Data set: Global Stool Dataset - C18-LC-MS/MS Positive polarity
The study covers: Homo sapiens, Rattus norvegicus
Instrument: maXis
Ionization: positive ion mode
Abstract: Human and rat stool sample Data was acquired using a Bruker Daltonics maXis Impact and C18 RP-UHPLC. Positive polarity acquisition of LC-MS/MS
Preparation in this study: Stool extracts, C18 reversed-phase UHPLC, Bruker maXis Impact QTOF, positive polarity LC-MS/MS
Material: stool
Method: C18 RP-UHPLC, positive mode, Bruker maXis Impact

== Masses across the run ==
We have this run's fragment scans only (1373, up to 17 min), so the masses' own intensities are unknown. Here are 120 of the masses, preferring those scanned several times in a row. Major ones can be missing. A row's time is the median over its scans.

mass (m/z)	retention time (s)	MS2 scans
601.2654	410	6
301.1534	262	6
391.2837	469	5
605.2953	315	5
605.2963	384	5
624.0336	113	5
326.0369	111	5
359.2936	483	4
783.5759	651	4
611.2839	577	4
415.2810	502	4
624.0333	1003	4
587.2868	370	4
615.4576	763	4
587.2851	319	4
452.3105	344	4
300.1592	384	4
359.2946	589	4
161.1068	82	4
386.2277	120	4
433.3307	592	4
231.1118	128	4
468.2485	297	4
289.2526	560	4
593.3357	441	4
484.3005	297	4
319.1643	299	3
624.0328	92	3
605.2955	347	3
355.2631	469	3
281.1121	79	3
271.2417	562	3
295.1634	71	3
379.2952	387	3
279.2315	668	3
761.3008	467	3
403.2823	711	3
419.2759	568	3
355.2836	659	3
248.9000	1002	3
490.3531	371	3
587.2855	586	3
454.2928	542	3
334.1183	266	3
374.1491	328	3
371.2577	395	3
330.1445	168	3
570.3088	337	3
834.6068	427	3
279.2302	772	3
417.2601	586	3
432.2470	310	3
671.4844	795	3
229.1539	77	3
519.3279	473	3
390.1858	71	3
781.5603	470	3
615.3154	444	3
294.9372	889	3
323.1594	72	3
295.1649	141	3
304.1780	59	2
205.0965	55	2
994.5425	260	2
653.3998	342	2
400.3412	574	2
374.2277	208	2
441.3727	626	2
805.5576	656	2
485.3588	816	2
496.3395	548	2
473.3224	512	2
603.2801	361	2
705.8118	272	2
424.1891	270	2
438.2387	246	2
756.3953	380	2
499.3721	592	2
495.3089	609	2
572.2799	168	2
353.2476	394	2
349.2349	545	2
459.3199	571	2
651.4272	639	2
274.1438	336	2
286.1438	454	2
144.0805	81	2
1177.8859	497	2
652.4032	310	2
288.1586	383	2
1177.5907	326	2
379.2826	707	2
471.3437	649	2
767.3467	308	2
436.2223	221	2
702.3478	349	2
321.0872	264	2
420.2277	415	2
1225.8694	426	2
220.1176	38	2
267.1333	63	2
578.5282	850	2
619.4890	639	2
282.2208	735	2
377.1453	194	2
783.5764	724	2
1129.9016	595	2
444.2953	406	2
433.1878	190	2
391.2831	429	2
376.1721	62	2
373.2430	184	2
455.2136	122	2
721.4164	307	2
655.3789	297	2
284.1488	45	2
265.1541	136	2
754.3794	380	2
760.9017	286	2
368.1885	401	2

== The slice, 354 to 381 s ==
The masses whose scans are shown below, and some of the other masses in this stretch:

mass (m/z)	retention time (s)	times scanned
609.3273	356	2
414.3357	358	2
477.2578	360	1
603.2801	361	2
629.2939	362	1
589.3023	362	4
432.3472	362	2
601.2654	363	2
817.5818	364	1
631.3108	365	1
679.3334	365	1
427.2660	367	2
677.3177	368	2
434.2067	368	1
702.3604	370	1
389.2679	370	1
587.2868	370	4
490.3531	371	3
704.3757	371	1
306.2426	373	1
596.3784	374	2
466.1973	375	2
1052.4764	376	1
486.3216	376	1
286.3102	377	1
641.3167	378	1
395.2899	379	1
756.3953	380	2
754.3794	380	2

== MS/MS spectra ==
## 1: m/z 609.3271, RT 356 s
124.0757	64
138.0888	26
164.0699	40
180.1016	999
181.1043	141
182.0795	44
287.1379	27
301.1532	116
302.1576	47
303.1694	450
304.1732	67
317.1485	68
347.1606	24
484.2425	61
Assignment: Likely formula C33H44N4O7 ([M+H]+, ion C33H45N4O7+).
Peak assignments:
- 124.0757: C7H10NO+
- 164.0699: C9H10NO2+
- 180.1016: C10H14NO2+
- 301.1532: C17H21N2O3+
- 303.1694: C17H23N2O3+
- 317.1485: C17H21N2O4+
- 484.2425: C26H34N3O6+

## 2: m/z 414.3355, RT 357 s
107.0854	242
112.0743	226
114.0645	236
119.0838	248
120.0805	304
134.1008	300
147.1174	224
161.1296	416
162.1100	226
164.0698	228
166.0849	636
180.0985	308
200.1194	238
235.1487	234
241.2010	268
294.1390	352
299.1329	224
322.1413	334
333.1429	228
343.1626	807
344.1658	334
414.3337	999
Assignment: Best ion formula, uncertain: C27H44NO2+. A better scan would help confirm this. Much of the strong signal is not assigned to this ion.

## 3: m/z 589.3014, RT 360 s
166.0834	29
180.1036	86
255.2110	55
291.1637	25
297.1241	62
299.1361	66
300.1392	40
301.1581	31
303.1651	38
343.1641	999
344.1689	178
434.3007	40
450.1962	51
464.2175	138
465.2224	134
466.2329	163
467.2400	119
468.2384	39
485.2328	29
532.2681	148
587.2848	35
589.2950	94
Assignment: Likely formula C33H40N4O6 ([M+H]+, ion C33H41N4O6+). Likely class: Tetrapyrroles and derivatives.
Peak assignments:
- 255.2110: C19H27+
- 343.1641: C19H23N2O4+
- 464.2175: C26H30N3O5+
- 465.2224: C26H31N3O5+•
- 466.2329: C26H32N3O5+
- 467.2400: C28H35O6+
- 532.2681: C32H38NO6+ (CH3N3 lost)
- 589.2950: precursor
Structure candidates for C33H40N4O6 [M+H]+, most likely first:
- C=CC1=C(C)C(CC2=NC(=Cc3[nH]c(CC4NC(=O)C(C)=C4CC)c(C)c3CCC(=O)O)C(CCC(=O)O)=C2C)NC1=O: 41%
- C=CC1=C(C)C(=O)NC1CC1=NC(=Cc2[nH]c(CC3NC(=O)C(CC)=C3C)c(C)c2CCC(=O)O)C(CCC(=O)O)=C1C: 8%
- not listed: 51%

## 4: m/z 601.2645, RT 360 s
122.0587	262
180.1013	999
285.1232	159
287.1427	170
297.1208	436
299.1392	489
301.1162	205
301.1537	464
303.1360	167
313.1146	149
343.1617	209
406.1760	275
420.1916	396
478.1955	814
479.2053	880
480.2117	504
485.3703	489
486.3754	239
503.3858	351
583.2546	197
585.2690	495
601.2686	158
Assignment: Best ion formula, uncertain: C33H37N4O7+.
Peak assignments:
- 180.1013: C10H14NO2+
- 285.1232: C16H17N2O3+
- 287.1427: C21H19O+
- 297.1208: C17H17N2O3+
- 299.1392: C17H19N2O3+
- 301.1162: C16H17N2O4+
- 301.1537: C17H21N2O3+
- 303.1360: C21H19O2+
- 478.1955: C26H28N3O6+
- 480.2117: C26H30N3O6+
- 583.2546: C33H35N4O6+ (H2O lost)
- 601.2686: precursor
Structure candidates for C33H36N4O7 [M+H]+, most likely first:
- C=CC1=C(C)C(=Cc2[nH]c(Cc3[nH]c(C=C4NC(=O)C(C)=C4C=C)c(C)c3CCC(=O)O)c(CCC(=O)O)c2C)[NH+]([O-])C1=O: 7%
- C=CC1=C(C)C(=Cc2[nH]c(CC3=C(CCC(=O)O)C4(C)OC5(C=C4N3)NC(=O)C(C)=C5C=C)c(CCC(=O)O)c2C)NC1=O: 5%
- C=CC1=C(C)C(=O)NC1=Cc1[nH]c(CC2=C(CCC(=O)O)C3(C)OC4(C=C3N2)NC(=O)C(C=C)=C4C)c(CCC(=O)O)c1C: 4%
- not listed: 84%

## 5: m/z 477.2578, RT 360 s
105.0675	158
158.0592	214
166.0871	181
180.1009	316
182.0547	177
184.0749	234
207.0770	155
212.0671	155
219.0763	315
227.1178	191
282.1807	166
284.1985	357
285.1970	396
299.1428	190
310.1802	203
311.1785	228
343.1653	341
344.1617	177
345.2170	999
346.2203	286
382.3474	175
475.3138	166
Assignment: Likely formula C25H36N2O7 ([M+H]+, ion C25H37N2O7+). A better scan would help confirm this.
Peak assignments:
- 158.0592: C10H8NO+
- 180.1009: C10H14NO2+
- 184.0749: C12H10NO+
- 212.0671: C10H12O5+•
- 219.0763: C11H11N2O3+
- 227.1178: C14H15N2O+
- 282.1807: C16H26O4+•
- 284.1985: C19H26NO+
- 299.1428: C22H19O+
- 310.1802: C20H24NO2+
- 311.1785: C24H23+
- 343.1653: C19H23N2O4+
- 344.1617: C23H22NO2+
- 345.2170: C20H29N2O3+

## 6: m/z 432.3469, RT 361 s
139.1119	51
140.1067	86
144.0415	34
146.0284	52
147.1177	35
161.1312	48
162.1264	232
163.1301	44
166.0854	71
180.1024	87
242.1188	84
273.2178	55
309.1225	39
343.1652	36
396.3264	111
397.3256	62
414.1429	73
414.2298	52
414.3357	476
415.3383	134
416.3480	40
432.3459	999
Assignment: Likely formula C27H45NO3 ([M+H]+, ion C27H46NO3+). Likely class: Steroids and steroid derivatives. A better scan would help confirm this.
Peak assignments:
- 139.1119: C9H15O+
- 140.1067: C8H14NO+
- 161.1312: C12H17+
- 162.1264: C11H16N+
- 166.0854: C9H12NO2+
- 396.3264: C27H42NO+ (2 H2O lost)
- 414.3357: C27H44NO2+ (H2O lost)
- 432.3459: precursor
Structure candidates for C27H45NO3 [M+H]+, most likely first:
- CC(C)NC(=O)CCC(C)C1CCC2C3CCC4CC(O)CCC4(C)C3CC(=O)C12C: 35%
- CC(C)NC1CC2C3CCC(C(C)CCC(=O)O)C3(C)CCC2C2(C)CCC(=O)CC12: 5%
- CC(C)NC1CCC2(C)C(CC(=O)C3C2CCC2(C)C(C(C)CCC(=O)O)CCC32)C1: 4%
- not listed: 56%

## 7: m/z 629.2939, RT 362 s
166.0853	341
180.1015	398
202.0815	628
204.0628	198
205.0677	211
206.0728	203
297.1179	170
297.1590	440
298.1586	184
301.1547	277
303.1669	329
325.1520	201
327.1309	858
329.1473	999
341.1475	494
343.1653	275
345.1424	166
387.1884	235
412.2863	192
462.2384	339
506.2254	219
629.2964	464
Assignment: Best ion formula, uncertain: C33H40F3N4O5+.
Peak assignments:
- 166.0853: C9H12NO2+
- 202.0815: C7H12N3O4+
- 204.0628: C9H9F3NO+
- 205.0677: C6H12F3O4+
- 629.2964: precursor
Structure candidates for C33H39F3N4O5 [M+H]+, most likely first:
- COc1ccc(NC(=O)Nc2ccc3c(c2)CC(=O)N(C(C)CO)CC(C)C(CN(C)Cc2ccc(C(F)(F)F)cc2)O3)cc1: 10%
- not listed: 90%

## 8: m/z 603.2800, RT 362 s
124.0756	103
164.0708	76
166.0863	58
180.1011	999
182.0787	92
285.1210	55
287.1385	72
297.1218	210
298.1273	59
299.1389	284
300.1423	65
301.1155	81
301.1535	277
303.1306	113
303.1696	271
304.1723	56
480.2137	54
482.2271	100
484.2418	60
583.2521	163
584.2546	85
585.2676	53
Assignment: Likely formula C33H38N4O7 ([M+H]+, ion C33H39N4O7+). Likely class: Tetrapyrroles and derivatives.
Peak assignments:
- 124.0756: C7H10NO+
- 164.0708: C9H10NO2+
- 166.0863: C9H12NO2+
- 180.1011: C10H14NO2+
- 285.1210: C16H17N2O3+
- 287.1385: C16H19N2O3+
- 297.1218: C17H17N2O3+
- 299.1389: C17H19N2O3+
- 301.1535: C17H21N2O3+
- 303.1306: C13H21NO7+•
- 303.1696: C17H23N2O3+
- 482.2271: C26H32N3O6+
- 484.2418: C26H34N3O6+
- 585.2676: C33H37N4O6+ (H2O lost)

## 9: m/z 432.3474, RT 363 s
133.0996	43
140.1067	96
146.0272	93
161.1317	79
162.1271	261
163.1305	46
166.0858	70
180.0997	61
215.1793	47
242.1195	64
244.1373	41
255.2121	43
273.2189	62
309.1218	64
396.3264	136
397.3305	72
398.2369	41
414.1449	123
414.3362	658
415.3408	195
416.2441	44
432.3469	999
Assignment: Likely formula C27H45NO3 ([M+H]+, ion C27H46NO3+). Likely class: Steroids and steroid derivatives.
Peak assignments:
- 140.1067: C8H14NO+
- 161.1317: C12H17+
- 162.1271: C11H16N+
- 166.0858: C9H12NO2+
- 215.1793: C16H23+
- 396.3264: C27H42NO+ (2 H2O lost)
- 397.3305: C27H43NO+•
- 414.3362: C27H44NO2+ (H2O lost)
- 432.3469: precursor

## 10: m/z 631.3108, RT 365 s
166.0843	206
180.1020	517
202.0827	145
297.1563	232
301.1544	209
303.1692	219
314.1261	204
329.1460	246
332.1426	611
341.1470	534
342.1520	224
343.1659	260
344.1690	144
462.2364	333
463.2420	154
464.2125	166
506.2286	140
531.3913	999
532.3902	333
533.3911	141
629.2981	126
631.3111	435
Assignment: Likely formula C33H44N4O7 ([M+Na]+, ion C33H44N4NaO7+). This ion alone may not settle the call.
Peak assignments:
- 166.0843: C7H10N4O+•
- 180.1020: C10H14NO2+
- 202.0827: C10H13NNaO2+
- 303.1692: C17H23N2O3+
- 344.1690: C16H26NO7+
- 464.2125: C24H31N3NaO5+
- 631.3111: precursor

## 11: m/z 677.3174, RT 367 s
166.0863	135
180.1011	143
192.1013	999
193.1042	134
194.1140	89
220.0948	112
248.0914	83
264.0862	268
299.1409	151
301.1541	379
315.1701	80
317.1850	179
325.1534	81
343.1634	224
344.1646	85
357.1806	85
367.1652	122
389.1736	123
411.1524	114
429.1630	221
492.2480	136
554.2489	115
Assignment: Best ion formula, uncertain: C36H45N4O9+.
Peak assignments:
- 166.0863: C9H12NO2+
- 180.1011: C10H14NO2+
- 192.1013: C11H14NO2+
- 220.0948: C10H12N4O2+•
- 248.0914: C13H14NO4+
- 264.0862: C13H14NO5+
- 301.1541: C17H21N2O3+
- 315.1701: C18H23N2O3+
- 317.1850: C18H25N2O3+
- 325.1534: C19H21N2O3+
- 343.1634: C19H23N2O4+
- 357.1806: C20H25N2O4+
- 367.1652: C21H23N2O4+
- 389.1736: C25H25O4+
- 411.1524: C22H23N2O6+
- 429.1630: C22H25N2O7+
- 492.2480: C28H34N3O5+

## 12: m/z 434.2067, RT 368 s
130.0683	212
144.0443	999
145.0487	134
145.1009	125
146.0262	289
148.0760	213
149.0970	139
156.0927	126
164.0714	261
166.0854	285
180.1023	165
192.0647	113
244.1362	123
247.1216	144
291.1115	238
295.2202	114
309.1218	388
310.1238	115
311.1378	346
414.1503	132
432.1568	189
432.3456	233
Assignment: Likely formula C25H27N3O4 ([M+H]+, ion C25H28N3O4+). A better scan would help confirm this.
Peak assignments:
- 144.0443: C9H6NO+
- 145.1009: C11H13+
- 148.0760: C9H10NO+
- 156.0927: C12H12+•
- 166.0854: C9H12NO2+
- 180.1023: C10H14NO2+
- 192.0647: C10H10NO3+
- 247.1216: C17H15N2+
- 291.1115: C18H15N2O2+
- 309.1218: C18H17N2O3+
- 311.1378: C18H19N2O3+

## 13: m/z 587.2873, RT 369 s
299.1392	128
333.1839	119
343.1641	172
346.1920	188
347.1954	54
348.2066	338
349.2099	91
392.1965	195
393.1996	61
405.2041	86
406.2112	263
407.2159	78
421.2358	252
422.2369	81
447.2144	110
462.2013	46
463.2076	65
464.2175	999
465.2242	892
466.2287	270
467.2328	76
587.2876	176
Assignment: Likely formula C33H38N4O6 ([M+H]+, ion C33H39N4O6+). Likely class: Tetrapyrroles and derivatives.
Peak assignments:
- 299.1392: C17H19N2O3+
- 333.1839: C23H25O2+
- 343.1641: C19H23N2O4+
- 348.2066: C22H26N3O+
- 392.1965: C23H26N3O3+
- 406.2112: C24H28N3O3+
- 447.2144: C28H31O5+
- 462.2013: C26H28N3O5+
- 464.2175: C26H30N3O5+
- 587.2876: precursor
Structure candidates for C33H38N4O6 [M+H]+, most likely first:
- C=CC1=C(C)C(Cc2[nH]c(C=c3[nH]c(=CC4=NC(=O)C(C)C4=CC)c(C)c3CCC(=O)O)c(CCC(=O)O)c2C)NC1=O: 22%
- not listed: 78%

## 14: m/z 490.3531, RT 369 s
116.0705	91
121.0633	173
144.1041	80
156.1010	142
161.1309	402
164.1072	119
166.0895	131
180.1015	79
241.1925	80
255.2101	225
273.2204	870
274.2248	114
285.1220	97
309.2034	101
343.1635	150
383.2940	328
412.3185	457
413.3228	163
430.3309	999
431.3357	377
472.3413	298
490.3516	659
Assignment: Composition C29H48NO5+; not identified further. Likely class: Steroids and steroid derivatives.
Peak assignments:
- 116.0705: C5H10NO2+
- 156.1010: C8H14NO2+
- 164.1072: C10H14NO+
- 180.1015: C10H14NO2+
- 255.2101: C19H27+
- 273.2204: C19H29O+
- 309.2034: C18H29O4+
- 383.2940: C26H39O2+
- 412.3185: C27H42NO2+ (C2H6O3 lost)
- 430.3309: C27H44NO3+ (C2H4O2 lost)
- 472.3413: C29H46NO4+ (H2O lost)
- 490.3516: precursor

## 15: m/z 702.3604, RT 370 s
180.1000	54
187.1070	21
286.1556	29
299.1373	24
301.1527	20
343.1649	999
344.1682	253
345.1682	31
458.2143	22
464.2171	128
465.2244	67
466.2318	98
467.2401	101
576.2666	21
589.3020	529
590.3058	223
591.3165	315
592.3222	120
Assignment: Not annotated.

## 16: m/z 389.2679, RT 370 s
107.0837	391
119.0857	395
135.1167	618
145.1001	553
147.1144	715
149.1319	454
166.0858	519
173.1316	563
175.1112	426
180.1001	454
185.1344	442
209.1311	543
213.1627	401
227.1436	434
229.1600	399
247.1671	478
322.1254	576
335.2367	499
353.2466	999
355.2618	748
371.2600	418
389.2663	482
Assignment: Composition C24H37O4+; not identified further.

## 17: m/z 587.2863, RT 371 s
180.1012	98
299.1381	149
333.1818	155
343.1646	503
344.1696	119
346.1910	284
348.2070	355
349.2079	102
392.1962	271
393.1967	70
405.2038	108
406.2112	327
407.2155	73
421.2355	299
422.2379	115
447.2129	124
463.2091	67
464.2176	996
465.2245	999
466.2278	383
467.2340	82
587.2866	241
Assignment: Likely formula C33H38N4O6 ([M+H]+, ion C33H39N4O6+).
Peak assignments:
- 180.1012: C10H14NO2+
- 299.1381: C17H19N2O3+
- 333.1818: C21H23N3O+•
- 343.1646: C19H23N2O4+
- 346.1910: C22H24N3O+
- 392.1962: C23H26N3O3+
- 405.2038: C26H29O4+
- 406.2112: C24H28N3O3+
- 463.2091: C28H31O6+
- 464.2176: C26H30N3O5+
- 587.2866: precursor
Structure candidates for C33H38N4O6 [M+H]+, most likely first:
- C=CC1=C(C)C(Cc2[nH]c(C=c3[nH]c(=CC4=NC(=O)C(C)C4=CC)c(C)c3CCC(=O)O)c(CCC(=O)O)c2C)NC1=O: 22%
- not listed: 78%

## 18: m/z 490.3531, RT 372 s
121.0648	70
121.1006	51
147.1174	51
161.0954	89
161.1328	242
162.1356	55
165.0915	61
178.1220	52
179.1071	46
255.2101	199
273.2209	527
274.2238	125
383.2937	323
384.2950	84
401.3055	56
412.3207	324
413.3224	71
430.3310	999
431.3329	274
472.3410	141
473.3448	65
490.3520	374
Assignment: Likely formula C29H47NO5 ([M+H]+, ion C29H48NO5+).
Peak assignments:
- 121.0648: C8H9O+
- 121.1006: C9H13+
- 161.0954: C11H13O+
- 161.1328: C12H17+
- 178.1220: C11H16NO+
- 255.2101: C19H27+
- 273.2209: C19H29O+
- 383.2937: C26H39O2+
- 401.3055: C26H41O3+ (C3H7NO2 lost)
- 412.3207: C27H42NO2+ (C2H6O3 lost)
- 430.3310: C27H44NO3+ (C2H4O2 lost)
- 472.3410: C29H46NO4+ (H2O lost)
- 490.3520: precursor
Structure candidates for C29H47NO5 [M+H]+, most likely first:
- CC(=O)OC1CC(CO)CNC12OC1CC3C4CCC5CC(O)CCC5(C)C4CCC3(C)C1C2C (in silico): 15%
- CC(=O)OC1CCC2(C)C(CCC3C2CCC2(C)C3CC3OC4(NCC(CO)CC4O)C(C)C32)C1 (in silico): 3%
- not listed: 82%

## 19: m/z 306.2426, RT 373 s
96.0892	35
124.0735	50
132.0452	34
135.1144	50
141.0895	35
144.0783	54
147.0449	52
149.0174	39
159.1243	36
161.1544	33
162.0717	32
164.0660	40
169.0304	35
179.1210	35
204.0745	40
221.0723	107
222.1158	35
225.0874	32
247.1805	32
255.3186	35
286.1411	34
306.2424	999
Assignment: Best ion formula, uncertain: C19H32NO2+.

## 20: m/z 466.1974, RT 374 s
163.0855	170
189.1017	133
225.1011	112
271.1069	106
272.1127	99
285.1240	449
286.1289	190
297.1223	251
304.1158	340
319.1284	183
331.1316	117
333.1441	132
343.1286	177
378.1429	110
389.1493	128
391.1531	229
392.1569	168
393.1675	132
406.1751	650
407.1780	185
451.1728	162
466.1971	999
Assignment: Likely formula C25H27N3O6 ([M+H]+, ion C25H28N3O6+). Likely class: Tetrapyrroles and derivatives.
Peak assignments:
- 163.0855: C9H11N2O+
- 189.1017: C11H13N2O+
- 225.1011: C14H13N2O+
- 271.1069: C15H15N2O3+
- 272.1127: C12H18NO6+
- 285.1240: C19H15N3+•
- 297.1223: C17H17N2O3+
- 304.1158: C16H18NO5+
- 319.1284: C16H19N2O5+
- 331.1316: C22H19O3+
- 333.1441: C17H21N2O5+
- 343.1286: C18H19N2O5+
- 378.1429: C21H20N3O4+ (C4H8O2 lost)
- 389.1493: C23H21N2O4+ (C2H7NO2 lost)
- 391.1531: C24H23O5+ (CH5N3O lost)
- 393.1675: C24H25O5+ (CH3N3O lost)
- 406.1751: C23H24N3O4+ (C2H4O2 lost)
- 451.1728: C24H25N3O6+•
- 466.1971: precursor
Structure candidates for C25H27N3O6 [M+H]+, most likely first:
- Uroerythrin, C=CC1=C(C)C(=O)N=C1C=c1[nH]c(=Cc2[nH]c(O)c(C)c2CCC(=O)O)c(CCC(=O)O)c1C: 29%
- C=CC1=C(C)C(=Cc2[nH]c(C=C3NC(=O)C(C)=C3CCC(=O)O)c(CCC(=O)O)c2C)NC1=O: 25%
- not listed: 46%

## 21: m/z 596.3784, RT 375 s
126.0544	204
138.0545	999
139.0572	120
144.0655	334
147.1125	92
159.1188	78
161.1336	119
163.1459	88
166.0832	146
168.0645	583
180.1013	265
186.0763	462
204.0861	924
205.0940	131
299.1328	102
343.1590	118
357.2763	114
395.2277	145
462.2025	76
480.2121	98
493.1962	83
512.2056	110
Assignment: [M+H]+ of C32H53NO9; a weak lead is CC(=O)NC1C(OC2CC3C4CCC(C(C)CCC(=O)O)C4(C)CCC3C3(C)CCC(O)CC23)OC(CO)C(O)C1O or something close to it.
Peak assignments:
- 126.0544: C6H8NO2+
- 138.0545: C7H8NO2+
- 144.0655: C6H10NO3+
- 168.0645: C8H10NO3+
- 180.1013: C10H14NO2+
- 186.0763: C8H12NO4+
- 204.0861: C8H14NO5+
- 299.1328: C11H23O9+
- 357.2763: C24H37O2+
- 395.2277: C18H35O9+
Structure candidates for C32H53NO9 [M+H]+, most likely first:
- CC(=O)NC1C(OC2CC3C4CCC(C(C)CCC(=O)O)C4(C)CCC3C3(C)CCC(O)CC23)OC(CO)C(O)C1O: 10%
- CC(=O)NC1C(OC2CCC3(C)C(C2)CC(O)C2C3CCC3(C)C(C(C)CCC(=O)O)CCC23)OC(CO)C(O)C1O: 8%
- CC(=O)NC1C(OC2CC3CC(O)CCC3(C)C3CCC4(C)C(C(C)CCC(=O)O)CCC4C23)OC(CO)C(O)C1O: 5%
- CC(=O)NC1C(OC2CCC3(C)C(CCC4C3CC(O)C3(C)C(C(C)CCC(=O)O)CCC43)C2)OC(CO)C(O)C1O: 5%
- CC(=O)NC1C(OC2CCC3(C)C(C2)C(O)CC2C4CCC(C(C)CCC(=O)O)C4(C)CCC23)OC(CO)C(O)C1O: 4%
- not listed: 68%

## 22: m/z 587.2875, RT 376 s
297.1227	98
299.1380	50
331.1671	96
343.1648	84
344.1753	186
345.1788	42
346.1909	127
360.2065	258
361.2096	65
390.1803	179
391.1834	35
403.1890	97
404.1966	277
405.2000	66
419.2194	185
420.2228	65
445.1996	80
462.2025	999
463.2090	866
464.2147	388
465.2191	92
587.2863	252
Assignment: Likely formula C33H38N4O6 ([M+H]+, ion C33H39N4O6+). Likely class: Tetrapyrroles and derivatives.
Peak assignments:
- 297.1227: C17H17N2O3+
- 299.1380: C17H19N2O3+
- 331.1671: C23H23O2+
- 343.1648: C19H23N2O4+
- 344.1753: C22H22N3O+
- 346.1909: C22H24N3O+
- 360.2065: C23H26N3O+
- 390.1803: C23H24N3O3+
- 403.1890: C26H27O4+
- 404.1966: C24H26N3O3+
- 419.2194: C27H31O4+
- 445.1996: C28H29O5+
- 463.2090: C28H31O6+
- 587.2863: precursor
Structure candidates for C33H38N4O6 [M+H]+, most likely first:
- C=CC1=C(C)C(=O)NC1=CC1=NC(=Cc2[nH]c(CC3NC(=O)C(CC)=C3C)c(C)c2CCC(=O)O)C(CCC(=O)O)=C1C (in silico): 12%
- not listed: 88%

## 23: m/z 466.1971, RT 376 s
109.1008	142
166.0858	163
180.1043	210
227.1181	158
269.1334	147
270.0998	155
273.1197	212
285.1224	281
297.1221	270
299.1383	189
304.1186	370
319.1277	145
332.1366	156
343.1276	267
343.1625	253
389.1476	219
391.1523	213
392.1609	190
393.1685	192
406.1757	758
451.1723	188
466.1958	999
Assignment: Best ion formula, uncertain: C25H28N3O6+.
Peak assignments:
- 109.1008: C8H13+
- 166.0858: C9H12NO2+
- 227.1181: C14H15N2O+
- 270.0998: C15H14N2O3+•
- 273.1197: C12H19NO6+•
- 285.1224: C16H17N2O3+
- 297.1221: C17H17N2O3+
- 299.1383: C17H19N2O3+
- 304.1186: C16H18NO5+
- 319.1277: C16H19N2O5+
- 332.1366: C20H18N3O2+
- 343.1276: C18H19N2O5+
- 343.1625: C19H23N2O4+
- 389.1476: C23H21N2O4+ (C2H7NO2 lost)
- 391.1523: C24H23O5+ (CH5N3O lost)
- 393.1685: C24H25O5+ (CH3N3O lost)
- 406.1757: C23H24N3O4+ (C2H4O2 lost)
- 451.1723: C24H25N3O6+•
- 466.1958: precursor

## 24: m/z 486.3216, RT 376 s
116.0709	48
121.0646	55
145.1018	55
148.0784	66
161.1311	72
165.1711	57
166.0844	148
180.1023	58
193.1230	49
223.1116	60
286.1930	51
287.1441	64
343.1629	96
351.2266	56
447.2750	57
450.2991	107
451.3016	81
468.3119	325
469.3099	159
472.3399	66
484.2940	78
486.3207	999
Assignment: Best ion formula, uncertain: C29H44NO5+.

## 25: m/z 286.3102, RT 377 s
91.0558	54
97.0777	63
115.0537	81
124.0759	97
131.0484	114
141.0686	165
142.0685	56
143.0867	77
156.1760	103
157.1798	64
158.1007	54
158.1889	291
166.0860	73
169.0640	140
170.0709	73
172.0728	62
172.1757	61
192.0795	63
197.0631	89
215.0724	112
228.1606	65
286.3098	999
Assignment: No confident match or formula.

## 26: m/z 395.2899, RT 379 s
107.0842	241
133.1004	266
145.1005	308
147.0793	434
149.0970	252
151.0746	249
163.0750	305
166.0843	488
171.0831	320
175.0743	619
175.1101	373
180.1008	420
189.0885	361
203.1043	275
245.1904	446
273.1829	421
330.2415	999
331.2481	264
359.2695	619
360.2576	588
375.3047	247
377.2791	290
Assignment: Best ion formula, uncertain: C22H39N2O4+. The call may need more than this one scan.

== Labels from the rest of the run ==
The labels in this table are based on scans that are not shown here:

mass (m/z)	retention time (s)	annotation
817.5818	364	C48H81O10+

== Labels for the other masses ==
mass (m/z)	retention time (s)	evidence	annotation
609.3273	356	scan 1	probably C33H44N4O7 [M+H]+
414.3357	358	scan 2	tentatively C27H44NO2+ (the spectrum may be mixed)
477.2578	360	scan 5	probably C25H36N2O7 [M+H]+
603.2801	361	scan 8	probably C33H38N4O7 [M+H]+
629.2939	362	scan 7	tentatively C33H40F3N4O5+
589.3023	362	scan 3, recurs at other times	probably C33H40N4O6 [M+H]+ (perhaps background, or a peak's tail)
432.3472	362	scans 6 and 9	probably C27H45NO3 [M+H]+
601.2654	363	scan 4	tentatively C33H37N4O7+
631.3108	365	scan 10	probably C33H44N4O7 [M+Na]+
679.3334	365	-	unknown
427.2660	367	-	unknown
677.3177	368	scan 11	tentatively C36H45N4O9+
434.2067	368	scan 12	probably C25H27N3O4 [M+H]+
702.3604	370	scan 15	unknown
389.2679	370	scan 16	probably C24H37O4+
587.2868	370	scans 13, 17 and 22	probably C33H38N4O6 [M+H]+
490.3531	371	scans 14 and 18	probably C29H47NO5 [M+H]+
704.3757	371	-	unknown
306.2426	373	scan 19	tentatively C19H32NO2+
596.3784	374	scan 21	tentatively CC(=O)NC1C(OC2CC3C4CCC(C(C)CCC(=O)O)C4(C)CCC3C3(C)CCC(O)CC23)OC(CO)C(O)C1O or an isomer, C32H53NO9 [M+H]+
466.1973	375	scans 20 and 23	probably C25H27N3O6 [M+H]+
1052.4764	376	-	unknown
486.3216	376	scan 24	tentatively C29H44NO5+
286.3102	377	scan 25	unknown
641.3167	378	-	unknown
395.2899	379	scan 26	tentatively C22H39N2O4+
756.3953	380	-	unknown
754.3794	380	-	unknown